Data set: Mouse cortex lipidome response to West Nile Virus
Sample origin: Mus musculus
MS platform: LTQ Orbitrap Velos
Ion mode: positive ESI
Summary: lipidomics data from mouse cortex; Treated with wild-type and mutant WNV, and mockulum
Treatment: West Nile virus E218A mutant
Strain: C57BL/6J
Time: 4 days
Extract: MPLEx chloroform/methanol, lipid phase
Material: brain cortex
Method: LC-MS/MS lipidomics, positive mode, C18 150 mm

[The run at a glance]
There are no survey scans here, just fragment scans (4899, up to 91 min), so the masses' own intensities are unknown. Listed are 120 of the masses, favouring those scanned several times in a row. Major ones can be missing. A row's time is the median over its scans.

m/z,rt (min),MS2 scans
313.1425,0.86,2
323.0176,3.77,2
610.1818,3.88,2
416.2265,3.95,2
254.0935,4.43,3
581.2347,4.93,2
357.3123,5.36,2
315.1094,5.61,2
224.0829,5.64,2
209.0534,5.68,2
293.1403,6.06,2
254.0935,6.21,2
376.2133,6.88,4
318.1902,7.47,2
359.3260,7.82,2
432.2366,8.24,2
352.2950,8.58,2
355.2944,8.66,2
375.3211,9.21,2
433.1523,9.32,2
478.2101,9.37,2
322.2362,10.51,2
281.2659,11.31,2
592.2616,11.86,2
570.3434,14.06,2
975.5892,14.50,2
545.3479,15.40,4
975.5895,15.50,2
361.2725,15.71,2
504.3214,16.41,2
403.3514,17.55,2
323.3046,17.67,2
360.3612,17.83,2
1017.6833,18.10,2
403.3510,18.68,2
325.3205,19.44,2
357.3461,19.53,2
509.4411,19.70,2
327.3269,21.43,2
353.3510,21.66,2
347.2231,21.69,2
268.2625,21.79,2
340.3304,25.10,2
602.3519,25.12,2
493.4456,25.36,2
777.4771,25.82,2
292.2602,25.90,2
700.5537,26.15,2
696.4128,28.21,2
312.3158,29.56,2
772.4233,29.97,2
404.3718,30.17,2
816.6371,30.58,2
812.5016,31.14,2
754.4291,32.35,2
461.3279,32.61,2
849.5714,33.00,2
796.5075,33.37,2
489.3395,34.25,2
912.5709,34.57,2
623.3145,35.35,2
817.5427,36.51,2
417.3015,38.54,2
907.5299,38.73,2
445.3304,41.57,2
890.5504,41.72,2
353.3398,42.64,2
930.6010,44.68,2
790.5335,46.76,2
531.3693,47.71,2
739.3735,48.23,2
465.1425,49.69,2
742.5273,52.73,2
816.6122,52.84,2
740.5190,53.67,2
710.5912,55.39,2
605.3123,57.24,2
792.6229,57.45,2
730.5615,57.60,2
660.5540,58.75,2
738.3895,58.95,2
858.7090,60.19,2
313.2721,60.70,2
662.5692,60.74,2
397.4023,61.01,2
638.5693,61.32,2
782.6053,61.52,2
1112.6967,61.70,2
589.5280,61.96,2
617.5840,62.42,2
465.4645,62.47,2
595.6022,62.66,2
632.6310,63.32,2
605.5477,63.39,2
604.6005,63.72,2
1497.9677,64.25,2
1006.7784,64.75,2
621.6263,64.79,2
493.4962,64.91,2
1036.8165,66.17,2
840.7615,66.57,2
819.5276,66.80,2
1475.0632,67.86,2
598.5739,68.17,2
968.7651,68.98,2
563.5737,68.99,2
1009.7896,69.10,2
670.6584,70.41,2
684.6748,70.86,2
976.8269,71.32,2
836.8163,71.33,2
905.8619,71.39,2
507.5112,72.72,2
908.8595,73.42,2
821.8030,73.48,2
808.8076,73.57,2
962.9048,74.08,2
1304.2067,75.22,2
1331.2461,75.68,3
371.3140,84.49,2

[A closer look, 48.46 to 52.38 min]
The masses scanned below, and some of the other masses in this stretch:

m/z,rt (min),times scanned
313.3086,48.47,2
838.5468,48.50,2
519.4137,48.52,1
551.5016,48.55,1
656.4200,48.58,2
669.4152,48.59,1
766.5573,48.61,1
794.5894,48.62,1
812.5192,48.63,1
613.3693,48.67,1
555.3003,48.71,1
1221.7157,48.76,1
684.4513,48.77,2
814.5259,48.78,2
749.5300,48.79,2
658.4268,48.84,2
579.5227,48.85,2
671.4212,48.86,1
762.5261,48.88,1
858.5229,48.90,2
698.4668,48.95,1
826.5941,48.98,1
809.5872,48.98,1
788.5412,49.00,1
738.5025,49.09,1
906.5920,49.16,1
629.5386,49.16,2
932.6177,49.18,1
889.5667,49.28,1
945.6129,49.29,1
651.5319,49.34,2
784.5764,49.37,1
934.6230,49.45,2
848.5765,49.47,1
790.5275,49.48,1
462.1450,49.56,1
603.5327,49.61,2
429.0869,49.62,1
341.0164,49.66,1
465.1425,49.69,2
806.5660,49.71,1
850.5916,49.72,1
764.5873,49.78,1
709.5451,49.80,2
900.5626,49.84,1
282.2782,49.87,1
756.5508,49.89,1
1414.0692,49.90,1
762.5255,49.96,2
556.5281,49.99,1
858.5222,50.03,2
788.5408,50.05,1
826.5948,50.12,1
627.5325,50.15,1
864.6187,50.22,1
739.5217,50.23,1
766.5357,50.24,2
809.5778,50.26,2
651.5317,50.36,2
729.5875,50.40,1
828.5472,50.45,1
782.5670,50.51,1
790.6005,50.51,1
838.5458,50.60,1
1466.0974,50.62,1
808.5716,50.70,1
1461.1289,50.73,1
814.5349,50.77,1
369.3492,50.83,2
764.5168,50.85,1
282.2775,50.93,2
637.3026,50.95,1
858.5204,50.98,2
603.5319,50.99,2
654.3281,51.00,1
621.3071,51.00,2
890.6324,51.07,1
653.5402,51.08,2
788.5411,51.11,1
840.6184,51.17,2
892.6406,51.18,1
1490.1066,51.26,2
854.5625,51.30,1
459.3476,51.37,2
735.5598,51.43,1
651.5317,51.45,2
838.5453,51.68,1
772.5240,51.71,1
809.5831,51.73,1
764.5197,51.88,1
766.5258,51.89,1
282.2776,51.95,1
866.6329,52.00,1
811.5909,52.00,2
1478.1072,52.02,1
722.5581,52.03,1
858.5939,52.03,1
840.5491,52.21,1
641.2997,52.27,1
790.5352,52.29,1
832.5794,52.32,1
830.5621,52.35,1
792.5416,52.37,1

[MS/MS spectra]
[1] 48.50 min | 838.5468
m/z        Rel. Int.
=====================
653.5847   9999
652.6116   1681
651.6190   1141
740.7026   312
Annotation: The ion is C46H79NO10P+. The selected precursor is its M+2 isotope peak. Estimated probability 0.96.

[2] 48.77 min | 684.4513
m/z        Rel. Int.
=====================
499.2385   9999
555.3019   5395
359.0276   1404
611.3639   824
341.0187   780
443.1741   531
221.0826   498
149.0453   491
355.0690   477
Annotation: Likely siloxane background ion. Estimated probability 0.95.

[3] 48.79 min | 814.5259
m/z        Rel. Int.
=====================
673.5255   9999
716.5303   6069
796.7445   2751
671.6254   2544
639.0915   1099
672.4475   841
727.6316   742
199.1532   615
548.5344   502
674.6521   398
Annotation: Best ion formula, uncertain: C47H75NO8P+. The selected precursor is its M+2 isotope peak.

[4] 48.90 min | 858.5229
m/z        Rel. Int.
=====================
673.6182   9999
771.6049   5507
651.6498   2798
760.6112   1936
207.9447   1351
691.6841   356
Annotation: The ion is C46H78NNaO10P+. This scan alone may not settle the call. Some main peaks are unassigned, so the spectrum may be mixed.

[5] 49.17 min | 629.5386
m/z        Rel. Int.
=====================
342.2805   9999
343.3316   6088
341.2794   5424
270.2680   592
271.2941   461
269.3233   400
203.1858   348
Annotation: Best ion formula, uncertain: C41H71O4+. The selected precursor is its M+2 isotope peak.

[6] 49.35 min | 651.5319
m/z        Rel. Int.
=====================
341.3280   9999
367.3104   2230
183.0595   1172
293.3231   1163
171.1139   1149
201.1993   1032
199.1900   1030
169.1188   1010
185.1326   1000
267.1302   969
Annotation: The ion is C43H71O4+. This scan alone may not settle the call. Some main peaks are unassigned, so the spectrum may be mixed.

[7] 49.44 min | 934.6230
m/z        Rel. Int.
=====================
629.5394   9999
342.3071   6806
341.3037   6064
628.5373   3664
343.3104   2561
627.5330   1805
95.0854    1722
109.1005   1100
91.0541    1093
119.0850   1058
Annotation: Small ions: 119.0850 C9H11+, 109.1005 C8H13+, 95.0854 C7H11+, 91.0541 C7H7+. No confident formula. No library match.

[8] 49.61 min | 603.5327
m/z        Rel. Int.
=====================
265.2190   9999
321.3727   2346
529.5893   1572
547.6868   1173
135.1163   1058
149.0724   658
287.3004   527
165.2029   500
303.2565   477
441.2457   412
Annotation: Best ion formula, uncertain: C39H71O4+.

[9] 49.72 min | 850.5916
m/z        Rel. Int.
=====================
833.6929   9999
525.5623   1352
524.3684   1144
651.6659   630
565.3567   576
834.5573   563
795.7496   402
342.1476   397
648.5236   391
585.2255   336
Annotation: Best ion formula, uncertain: C48H85NO9P+. This scan alone may not settle the call. Some main peaks are unassigned, so the spectrum may be mixed.

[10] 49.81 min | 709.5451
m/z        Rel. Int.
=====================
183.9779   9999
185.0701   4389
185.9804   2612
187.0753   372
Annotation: Best ion formula, uncertain: C37H78N2O8P+.

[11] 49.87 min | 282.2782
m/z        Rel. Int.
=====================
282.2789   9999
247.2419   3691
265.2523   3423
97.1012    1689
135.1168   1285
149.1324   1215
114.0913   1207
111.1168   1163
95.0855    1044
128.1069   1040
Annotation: A weak lead: FA 18:1 amide, C18H35NO, [M+H]+. Estimated probability 0.50.
Fragment ions:
- m/z 282.2789 C18H36NO+ (precursor)
- m/z 265.2523 C18H33O+
- m/z 247.2419 C18H31+
- m/z 149.1324 C11H17+
- m/z 135.1168 C10H15+
- m/z 128.1069 C7H14NO+
- m/z 114.0913 C6H12NO+
- m/z 111.1168 C8H15+
- m/z 97.1012 C7H13+
- m/z 95.0855 C7H11+

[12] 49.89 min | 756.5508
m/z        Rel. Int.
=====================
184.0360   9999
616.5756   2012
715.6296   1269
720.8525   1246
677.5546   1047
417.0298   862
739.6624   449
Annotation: Ion C42H79NO8P+, likely [M+H]+ of C42H78NO8P; structure open. Estimated probability 0.80.
Fragment ions:
- m/z 184.0360 C4H11NO5P+

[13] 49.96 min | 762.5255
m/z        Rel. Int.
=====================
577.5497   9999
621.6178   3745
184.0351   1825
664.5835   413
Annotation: Best ion formula, uncertain: C40H77NO10P+. This scan alone may not settle the call.

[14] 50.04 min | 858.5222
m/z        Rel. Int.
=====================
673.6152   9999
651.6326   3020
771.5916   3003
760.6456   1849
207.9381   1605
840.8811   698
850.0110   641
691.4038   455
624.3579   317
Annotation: The ion is C46H78NNaO10P+. This scan alone may not settle the call. Some main peaks are unassigned, so the spectrum may be mixed.

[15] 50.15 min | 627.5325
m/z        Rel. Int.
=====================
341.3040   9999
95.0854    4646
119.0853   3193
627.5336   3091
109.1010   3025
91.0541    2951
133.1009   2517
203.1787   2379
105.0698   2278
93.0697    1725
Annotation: Best ion formula, uncertain: C41H71O4+.
Fragment ions:
- m/z 627.5336 C41H71O4+ (precursor)
- m/z 341.3040 C21H41O3+
- m/z 203.1787 C15H23+
- m/z 133.1009 C10H13+
- m/z 119.0853 C9H11+
- m/z 109.1010 C8H13+
- m/z 105.0698 C8H9+
- m/z 95.0854 C7H11+
- m/z 93.0697 C7H9+
- m/z 91.0541 C7H7+

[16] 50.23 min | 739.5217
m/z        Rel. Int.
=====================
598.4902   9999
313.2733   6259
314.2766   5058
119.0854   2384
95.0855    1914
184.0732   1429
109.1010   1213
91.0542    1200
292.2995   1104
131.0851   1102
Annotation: Small ions: 131.0851 C10H11+, 119.0854 C9H11+, 109.1010 C8H13+, 95.0855 C7H11+, 91.0542 C7H7+. No confident formula. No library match.

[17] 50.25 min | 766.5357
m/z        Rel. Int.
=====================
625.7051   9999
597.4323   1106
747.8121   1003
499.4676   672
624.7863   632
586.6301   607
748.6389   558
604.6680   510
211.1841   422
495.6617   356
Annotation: Best ion formula, uncertain: C43H77NO8P+. Some main peaks are unassigned, so the spectrum may be mixed.

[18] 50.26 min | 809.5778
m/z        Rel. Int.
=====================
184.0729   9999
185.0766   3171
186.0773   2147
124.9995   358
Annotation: A weak lead: PE 40:6, C45H78NO8P, [M+NH4]+. This scan alone may not settle the call. Estimated probability 0.67.
Fragment ions:
- m/z 184.0729 C5H15NO4P+

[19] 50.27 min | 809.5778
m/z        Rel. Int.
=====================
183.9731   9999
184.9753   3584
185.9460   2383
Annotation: Best ion formula, uncertain: C45H82N2O8P+. This scan alone may not settle the call. Some main peaks are unassigned, so the spectrum may be mixed.

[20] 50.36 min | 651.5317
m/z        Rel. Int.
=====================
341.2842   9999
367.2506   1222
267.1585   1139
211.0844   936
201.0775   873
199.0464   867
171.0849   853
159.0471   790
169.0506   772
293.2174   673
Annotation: Ion C43H71O4+, likely [M+H-H2O]+ of C43H72O5; structure open. This scan alone may not settle the call. Estimated probability 0.88.
Fragment ions:
- m/z 341.2842 C24H37O+
- m/z 267.1585 C15H23O4+

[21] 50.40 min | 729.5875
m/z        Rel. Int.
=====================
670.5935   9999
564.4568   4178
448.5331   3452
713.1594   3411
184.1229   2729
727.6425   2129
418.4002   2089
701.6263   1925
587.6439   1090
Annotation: Best ion formula, uncertain: C41H82N2O6P+. This scan alone may not settle the call.

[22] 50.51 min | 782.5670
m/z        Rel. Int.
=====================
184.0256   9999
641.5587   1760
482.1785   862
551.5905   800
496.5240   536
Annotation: Best ion formula, uncertain: C44H81NO8P+.

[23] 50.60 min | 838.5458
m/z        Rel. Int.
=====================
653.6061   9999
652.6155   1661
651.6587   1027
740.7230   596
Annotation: The ion is C46H79NO10P+. The selected precursor is its M+2 isotope peak.

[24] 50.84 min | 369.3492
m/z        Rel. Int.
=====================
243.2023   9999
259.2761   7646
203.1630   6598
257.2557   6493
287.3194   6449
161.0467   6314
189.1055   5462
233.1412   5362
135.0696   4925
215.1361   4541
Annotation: The ion is C27H45+. This scan alone may not settle the call. Some main peaks are unassigned, so the spectrum may be mixed.

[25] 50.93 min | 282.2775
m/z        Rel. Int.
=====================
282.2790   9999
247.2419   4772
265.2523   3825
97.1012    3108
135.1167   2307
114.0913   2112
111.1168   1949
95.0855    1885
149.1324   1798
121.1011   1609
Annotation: A weak lead: FA 18:1 amide, C18H35NO, [M+H]+. Estimated probability 0.53.
Fragment ions:
- m/z 282.2790 C18H36NO+ (precursor)
- m/z 265.2523 C18H33O+
- m/z 247.2419 C18H31+
- m/z 149.1324 C11H17+
- m/z 135.1167 C10H15+
- m/z 121.1011 C9H13+
- m/z 114.0913 C6H12NO+
- m/z 111.1168 C8H15+
- m/z 97.1012 C7H13+
- m/z 95.0855 C7H11+

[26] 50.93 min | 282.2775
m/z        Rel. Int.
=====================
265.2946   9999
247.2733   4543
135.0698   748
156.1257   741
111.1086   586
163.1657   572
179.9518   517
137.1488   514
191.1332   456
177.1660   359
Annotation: Best ion formula, uncertain: C18H36NO+. Some main peaks are unassigned, so the spectrum may be mixed.

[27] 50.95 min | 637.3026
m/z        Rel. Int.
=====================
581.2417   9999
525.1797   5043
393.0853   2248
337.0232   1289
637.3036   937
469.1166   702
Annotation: Tentatively CC(C)(C)c1ccc(OP2(=O)OCC3(CO2)COP(=O)(Oc2ccc(C(C)(C)C)cc2C(C)(C)C)OC3)c(C(C)(C)C)c1 (C33H50O8P2, [M+H]+). This scan alone may not settle the call. Estimated probability 0.60.
Chance of each structure for C33H50O8P2 [M+H]+:
- CC(C)(C)c1ccc(OP2(=O)OCC3(CO2)COP(=O)(Oc2ccc(C(C)(C)C)cc2C(C)(C)C)OC3)c(C(C)(C)C)c1: 0.60
- other: 0.40
Fragment ions:
- m/z 637.3036 C33H51O8P2+ (precursor)
- m/z 581.2417 C29H43O8P2+
- m/z 525.1797 C25H35O8P2+
- m/z 469.1166 C21H27O8P2+
- m/z 393.0853 C15H23O8P2+
- m/z 337.0232 C11H15O8P2+

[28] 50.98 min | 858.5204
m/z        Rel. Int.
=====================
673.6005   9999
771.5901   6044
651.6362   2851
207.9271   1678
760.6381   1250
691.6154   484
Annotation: The ion is C46H78NNaO10P+. This scan alone may not settle the call. Some main peaks are unassigned, so the spectrum may be mixed.

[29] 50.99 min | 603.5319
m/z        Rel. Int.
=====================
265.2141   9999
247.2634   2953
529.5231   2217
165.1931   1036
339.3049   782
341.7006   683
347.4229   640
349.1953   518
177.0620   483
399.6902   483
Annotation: The ion is C39H71O4+. This scan alone may not settle the call.

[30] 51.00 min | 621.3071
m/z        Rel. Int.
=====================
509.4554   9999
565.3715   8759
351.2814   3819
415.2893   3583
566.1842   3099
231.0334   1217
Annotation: The ion is C33H51O7P2+. This scan alone may not settle the call.

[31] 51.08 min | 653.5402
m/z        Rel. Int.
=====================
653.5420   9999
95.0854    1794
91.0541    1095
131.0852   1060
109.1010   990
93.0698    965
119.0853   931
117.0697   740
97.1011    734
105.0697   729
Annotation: Small ions: 131.0852 C10H11+, 119.0853 C9H11+, 117.0697 C9H9+, 109.1010 C8H13+, 105.0697 C8H9+, 97.1011 C7H13+, 95.0854 C7H11+, 93.0698 C7H9+, 91.0541 C7H7+. No confident formula. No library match.

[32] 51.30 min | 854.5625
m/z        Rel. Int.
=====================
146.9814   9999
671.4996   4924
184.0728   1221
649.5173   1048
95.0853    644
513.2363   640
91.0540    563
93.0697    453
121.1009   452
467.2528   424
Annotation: Ion C48H82NNaO8P+, likely [M+Na]+ of C48H82NO8P; structure open. Estimated probability 0.88.
Fragment ions:
- m/z 513.2363 C27H39NaO6P+
- m/z 146.9814 C2H5NaO4P+
- m/z 121.1009 C9H13+
- m/z 95.0853 C7H11+
- m/z 93.0697 C7H9+
- m/z 91.0540 C7H7+

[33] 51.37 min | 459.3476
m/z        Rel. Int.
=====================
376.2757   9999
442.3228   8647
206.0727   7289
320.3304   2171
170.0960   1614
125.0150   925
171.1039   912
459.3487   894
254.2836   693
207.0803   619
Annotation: Best ion formula, uncertain: C29H48ClN2+. Estimated probability 0.50.
Fragment ions:
- m/z 459.3487 C29H48ClN2+ (precursor)
- m/z 442.3228 C29H45ClN+
- m/z 376.2757 C24H39ClN+
- m/z 320.3304 C22H42N+
- m/z 254.2836 C17H36N+
- m/z 206.0727 C12H13ClN+
- m/z 170.0960 C12H12N+
- m/z 125.0150 C7H6Cl+

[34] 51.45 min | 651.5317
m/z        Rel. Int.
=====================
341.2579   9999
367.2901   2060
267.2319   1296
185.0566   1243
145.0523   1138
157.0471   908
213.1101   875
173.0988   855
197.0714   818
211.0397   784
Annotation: The ion is C43H71O4+. This scan alone may not settle the call. Some main peaks are unassigned, so the spectrum may be mixed.

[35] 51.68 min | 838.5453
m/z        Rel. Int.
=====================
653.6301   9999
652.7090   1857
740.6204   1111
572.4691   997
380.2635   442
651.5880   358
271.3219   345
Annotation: The ion is C46H79NO10P+. The selected precursor is its M+2 isotope peak.

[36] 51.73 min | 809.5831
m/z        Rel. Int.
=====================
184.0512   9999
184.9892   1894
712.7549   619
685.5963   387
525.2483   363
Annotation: A weak lead: PC 38:5, C46H82NO8P, [M+H]+. The selected precursor is its M+1 isotope peak. Estimated probability 0.53.

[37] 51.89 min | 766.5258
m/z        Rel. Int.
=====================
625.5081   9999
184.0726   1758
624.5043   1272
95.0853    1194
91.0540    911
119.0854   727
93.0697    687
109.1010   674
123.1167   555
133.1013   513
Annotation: Best ion formula, uncertain: C43H75NO8P+. The selected precursor is its M+2 isotope peak. Estimated probability 0.82.

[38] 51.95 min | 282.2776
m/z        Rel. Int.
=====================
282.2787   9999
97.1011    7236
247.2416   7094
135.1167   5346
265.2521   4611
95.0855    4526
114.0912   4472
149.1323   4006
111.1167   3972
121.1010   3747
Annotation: A weak lead: FA 18:1 amide, C18H35NO, [M+H]+. Estimated probability 0.53.
Fragment ions:
- m/z 282.2787 C18H36NO+ (precursor)
- m/z 265.2521 C18H33O+
- m/z 247.2416 C18H31+
- m/z 149.1323 C11H17+
- m/z 135.1167 C10H15+
- m/z 121.1010 C9H13+
- m/z 114.0912 C6H12NO+
- m/z 111.1167 C8H15+
- m/z 97.1011 C7H13+
- m/z 95.0855 C7H11+

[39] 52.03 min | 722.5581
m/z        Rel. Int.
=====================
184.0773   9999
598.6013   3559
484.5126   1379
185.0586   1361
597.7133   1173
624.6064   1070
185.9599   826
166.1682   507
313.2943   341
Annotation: Best ion formula, uncertain: C39H79NO8P+. The selected precursor is its M+2 isotope peak.

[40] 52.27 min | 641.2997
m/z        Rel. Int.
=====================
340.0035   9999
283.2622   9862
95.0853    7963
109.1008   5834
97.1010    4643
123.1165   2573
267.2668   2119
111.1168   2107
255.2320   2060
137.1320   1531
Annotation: Small ions: 137.1320 C10H17+, 123.1165 C9H15+, 111.1168 C8H15+, 109.1008 C8H13+, 97.1010 C7H13+, 95.0853 C7H11+. No confident formula. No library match.

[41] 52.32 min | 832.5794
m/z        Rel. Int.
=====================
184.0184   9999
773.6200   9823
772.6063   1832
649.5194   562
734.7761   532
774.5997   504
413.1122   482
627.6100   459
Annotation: Best ion formula, uncertain: C48H83NO8P+. This scan alone may not settle the call.

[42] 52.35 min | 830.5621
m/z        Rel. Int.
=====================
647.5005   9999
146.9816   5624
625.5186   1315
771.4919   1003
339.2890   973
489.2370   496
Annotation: Ion C46H82NNaO8P+, likely [M+Na]+ of C46H82NO8P; structure open. Estimated probability 0.78. Class: Glycerophospholipids.
Fragment ions:
- m/z 771.4919 C43H73NaO8P+
- m/z 625.5186 C41H69O4+
- m/z 489.2370 C25H39NaO6P+
- m/z 339.2890 C21H39O3+
- m/z 146.9816 C2H5NaO4P+

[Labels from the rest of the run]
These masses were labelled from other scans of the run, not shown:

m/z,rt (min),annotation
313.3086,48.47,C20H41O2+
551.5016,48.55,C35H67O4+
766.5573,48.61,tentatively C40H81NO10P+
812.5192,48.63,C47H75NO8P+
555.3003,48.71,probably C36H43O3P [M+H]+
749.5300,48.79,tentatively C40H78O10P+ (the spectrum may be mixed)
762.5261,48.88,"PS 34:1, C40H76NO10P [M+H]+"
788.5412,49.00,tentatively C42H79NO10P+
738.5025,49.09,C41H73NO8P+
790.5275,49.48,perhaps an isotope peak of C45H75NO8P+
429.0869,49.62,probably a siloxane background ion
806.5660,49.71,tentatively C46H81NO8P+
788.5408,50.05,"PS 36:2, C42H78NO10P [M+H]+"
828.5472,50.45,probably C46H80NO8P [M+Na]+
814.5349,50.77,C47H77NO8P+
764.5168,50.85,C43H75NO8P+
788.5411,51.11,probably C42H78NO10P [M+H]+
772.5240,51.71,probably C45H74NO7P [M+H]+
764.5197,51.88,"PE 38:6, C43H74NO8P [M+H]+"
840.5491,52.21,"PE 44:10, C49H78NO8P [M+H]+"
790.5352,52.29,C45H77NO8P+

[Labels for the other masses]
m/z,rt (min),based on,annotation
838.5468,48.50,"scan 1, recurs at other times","perhaps an isotope peak of C46H79NO10P+ (perhaps background, or a peak's tail)"
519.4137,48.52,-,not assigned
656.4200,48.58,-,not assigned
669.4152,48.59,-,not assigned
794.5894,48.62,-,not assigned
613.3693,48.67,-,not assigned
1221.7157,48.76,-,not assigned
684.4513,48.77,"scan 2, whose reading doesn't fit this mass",not assigned
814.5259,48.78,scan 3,perhaps an isotope peak of C47H75NO8P+
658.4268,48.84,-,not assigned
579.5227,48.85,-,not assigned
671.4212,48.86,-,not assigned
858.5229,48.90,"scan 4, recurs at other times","probably C46H78NNaO10P+ (the spectrum may be mixed) (perhaps background, or a peak's tail)"
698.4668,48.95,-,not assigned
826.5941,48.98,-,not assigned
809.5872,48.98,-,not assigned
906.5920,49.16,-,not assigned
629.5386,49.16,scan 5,perhaps an isotope peak of C41H71O4+
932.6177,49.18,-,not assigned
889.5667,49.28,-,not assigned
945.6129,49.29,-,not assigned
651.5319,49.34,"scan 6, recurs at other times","probably C43H71O4+ (the spectrum may be mixed) (perhaps background, or a peak's tail)"
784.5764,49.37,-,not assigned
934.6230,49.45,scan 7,not assigned
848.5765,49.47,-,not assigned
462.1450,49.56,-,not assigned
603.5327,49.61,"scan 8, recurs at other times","tentatively C39H71O4+ (perhaps background, or a peak's tail)"
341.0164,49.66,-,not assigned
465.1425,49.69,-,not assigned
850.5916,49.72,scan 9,tentatively C48H85NO9P+ (the spectrum may be mixed)
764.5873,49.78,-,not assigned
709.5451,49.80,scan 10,tentatively C37H78N2O8P+
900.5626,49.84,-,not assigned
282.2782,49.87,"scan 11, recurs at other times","tentatively FA 18:1 amide, C18H35NO [M+H]+, usually a lab contaminant (perhaps background, or a peak's tail)"
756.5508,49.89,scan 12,probably C42H78NO8P [M+H]+
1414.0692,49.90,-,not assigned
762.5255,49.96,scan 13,tentatively C40H77NO10P+
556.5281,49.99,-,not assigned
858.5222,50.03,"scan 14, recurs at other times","probably C46H78NNaO10P+ (the spectrum may be mixed) (perhaps background, or a peak's tail)"
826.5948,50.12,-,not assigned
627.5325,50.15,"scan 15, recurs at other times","tentatively C41H71O4+ (perhaps background, or a peak's tail)"
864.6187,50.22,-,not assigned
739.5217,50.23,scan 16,not assigned
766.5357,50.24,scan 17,tentatively C43H77NO8P+ (the spectrum may be mixed)
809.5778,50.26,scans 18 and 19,"tentatively PE 40:6, C45H78NO8P [M+NH4]+"
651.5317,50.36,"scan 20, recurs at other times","probably C43H72O5 [M+H-H2O]+ (perhaps background, or a peak's tail)"
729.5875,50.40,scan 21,tentatively C41H82N2O6P+
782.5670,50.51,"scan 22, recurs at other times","tentatively C44H81NO8P+ (perhaps background, or a peak's tail)"
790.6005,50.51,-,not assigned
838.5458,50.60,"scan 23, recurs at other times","perhaps an isotope peak of C46H79NO10P+ (perhaps background, or a peak's tail)"
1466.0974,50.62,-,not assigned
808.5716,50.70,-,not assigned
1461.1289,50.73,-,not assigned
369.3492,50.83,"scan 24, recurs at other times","probably C27H45+ (the spectrum may be mixed) (perhaps background, or a peak's tail)"
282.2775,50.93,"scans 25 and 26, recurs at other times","tentatively FA 18:1 amide, C18H35NO [M+H]+, usually a lab contaminant (perhaps background, or a peak's tail)"
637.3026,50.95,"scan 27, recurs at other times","tentatively CC(C)(C)c1ccc(OP2(=O)OCC3(CO2)COP(=O)(Oc2ccc(C(C)(C)C)cc2C(C)(C)C)OC3)c(C(C)(C)C)c1, C33H50O8P2 [M+H]+, usually a lab contaminant (perhaps background, or a peak's tail)"
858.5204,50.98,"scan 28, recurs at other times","probably C46H78NNaO10P+ (the spectrum may be mixed) (perhaps background, or a peak's tail)"
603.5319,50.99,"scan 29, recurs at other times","probably C39H71O4+ (perhaps background, or a peak's tail)"
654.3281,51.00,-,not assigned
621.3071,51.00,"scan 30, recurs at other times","probably C33H51O7P2+ (perhaps background, or a peak's tail)"
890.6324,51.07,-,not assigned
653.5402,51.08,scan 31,not assigned
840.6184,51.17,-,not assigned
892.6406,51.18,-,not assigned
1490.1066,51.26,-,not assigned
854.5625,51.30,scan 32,probably C48H82NO8P [M+Na]+
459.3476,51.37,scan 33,tentatively C29H48ClN2+
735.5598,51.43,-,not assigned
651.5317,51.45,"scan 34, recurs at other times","probably C43H71O4+ (the spectrum may be mixed) (perhaps background, or a peak's tail)"
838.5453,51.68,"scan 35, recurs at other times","perhaps an isotope peak of C46H79NO10P+ (perhaps background, or a peak's tail)"
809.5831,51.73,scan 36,perhaps an isotope peak of C46H83NO8P+
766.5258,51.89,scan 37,perhaps an isotope peak of C43H75NO8P+
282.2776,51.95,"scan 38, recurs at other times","tentatively FA 18:1 amide, C18H35NO [M+H]+, usually a lab contaminant (perhaps background, or a peak's tail)"
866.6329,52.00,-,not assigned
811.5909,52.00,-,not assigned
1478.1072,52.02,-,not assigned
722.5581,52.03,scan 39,perhaps an isotope peak of C39H79NO8P+
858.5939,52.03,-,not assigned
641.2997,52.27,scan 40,not assigned
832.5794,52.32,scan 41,tentatively C48H83NO8P+
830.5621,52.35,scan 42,probably C46H82NO8P [M+Na]+
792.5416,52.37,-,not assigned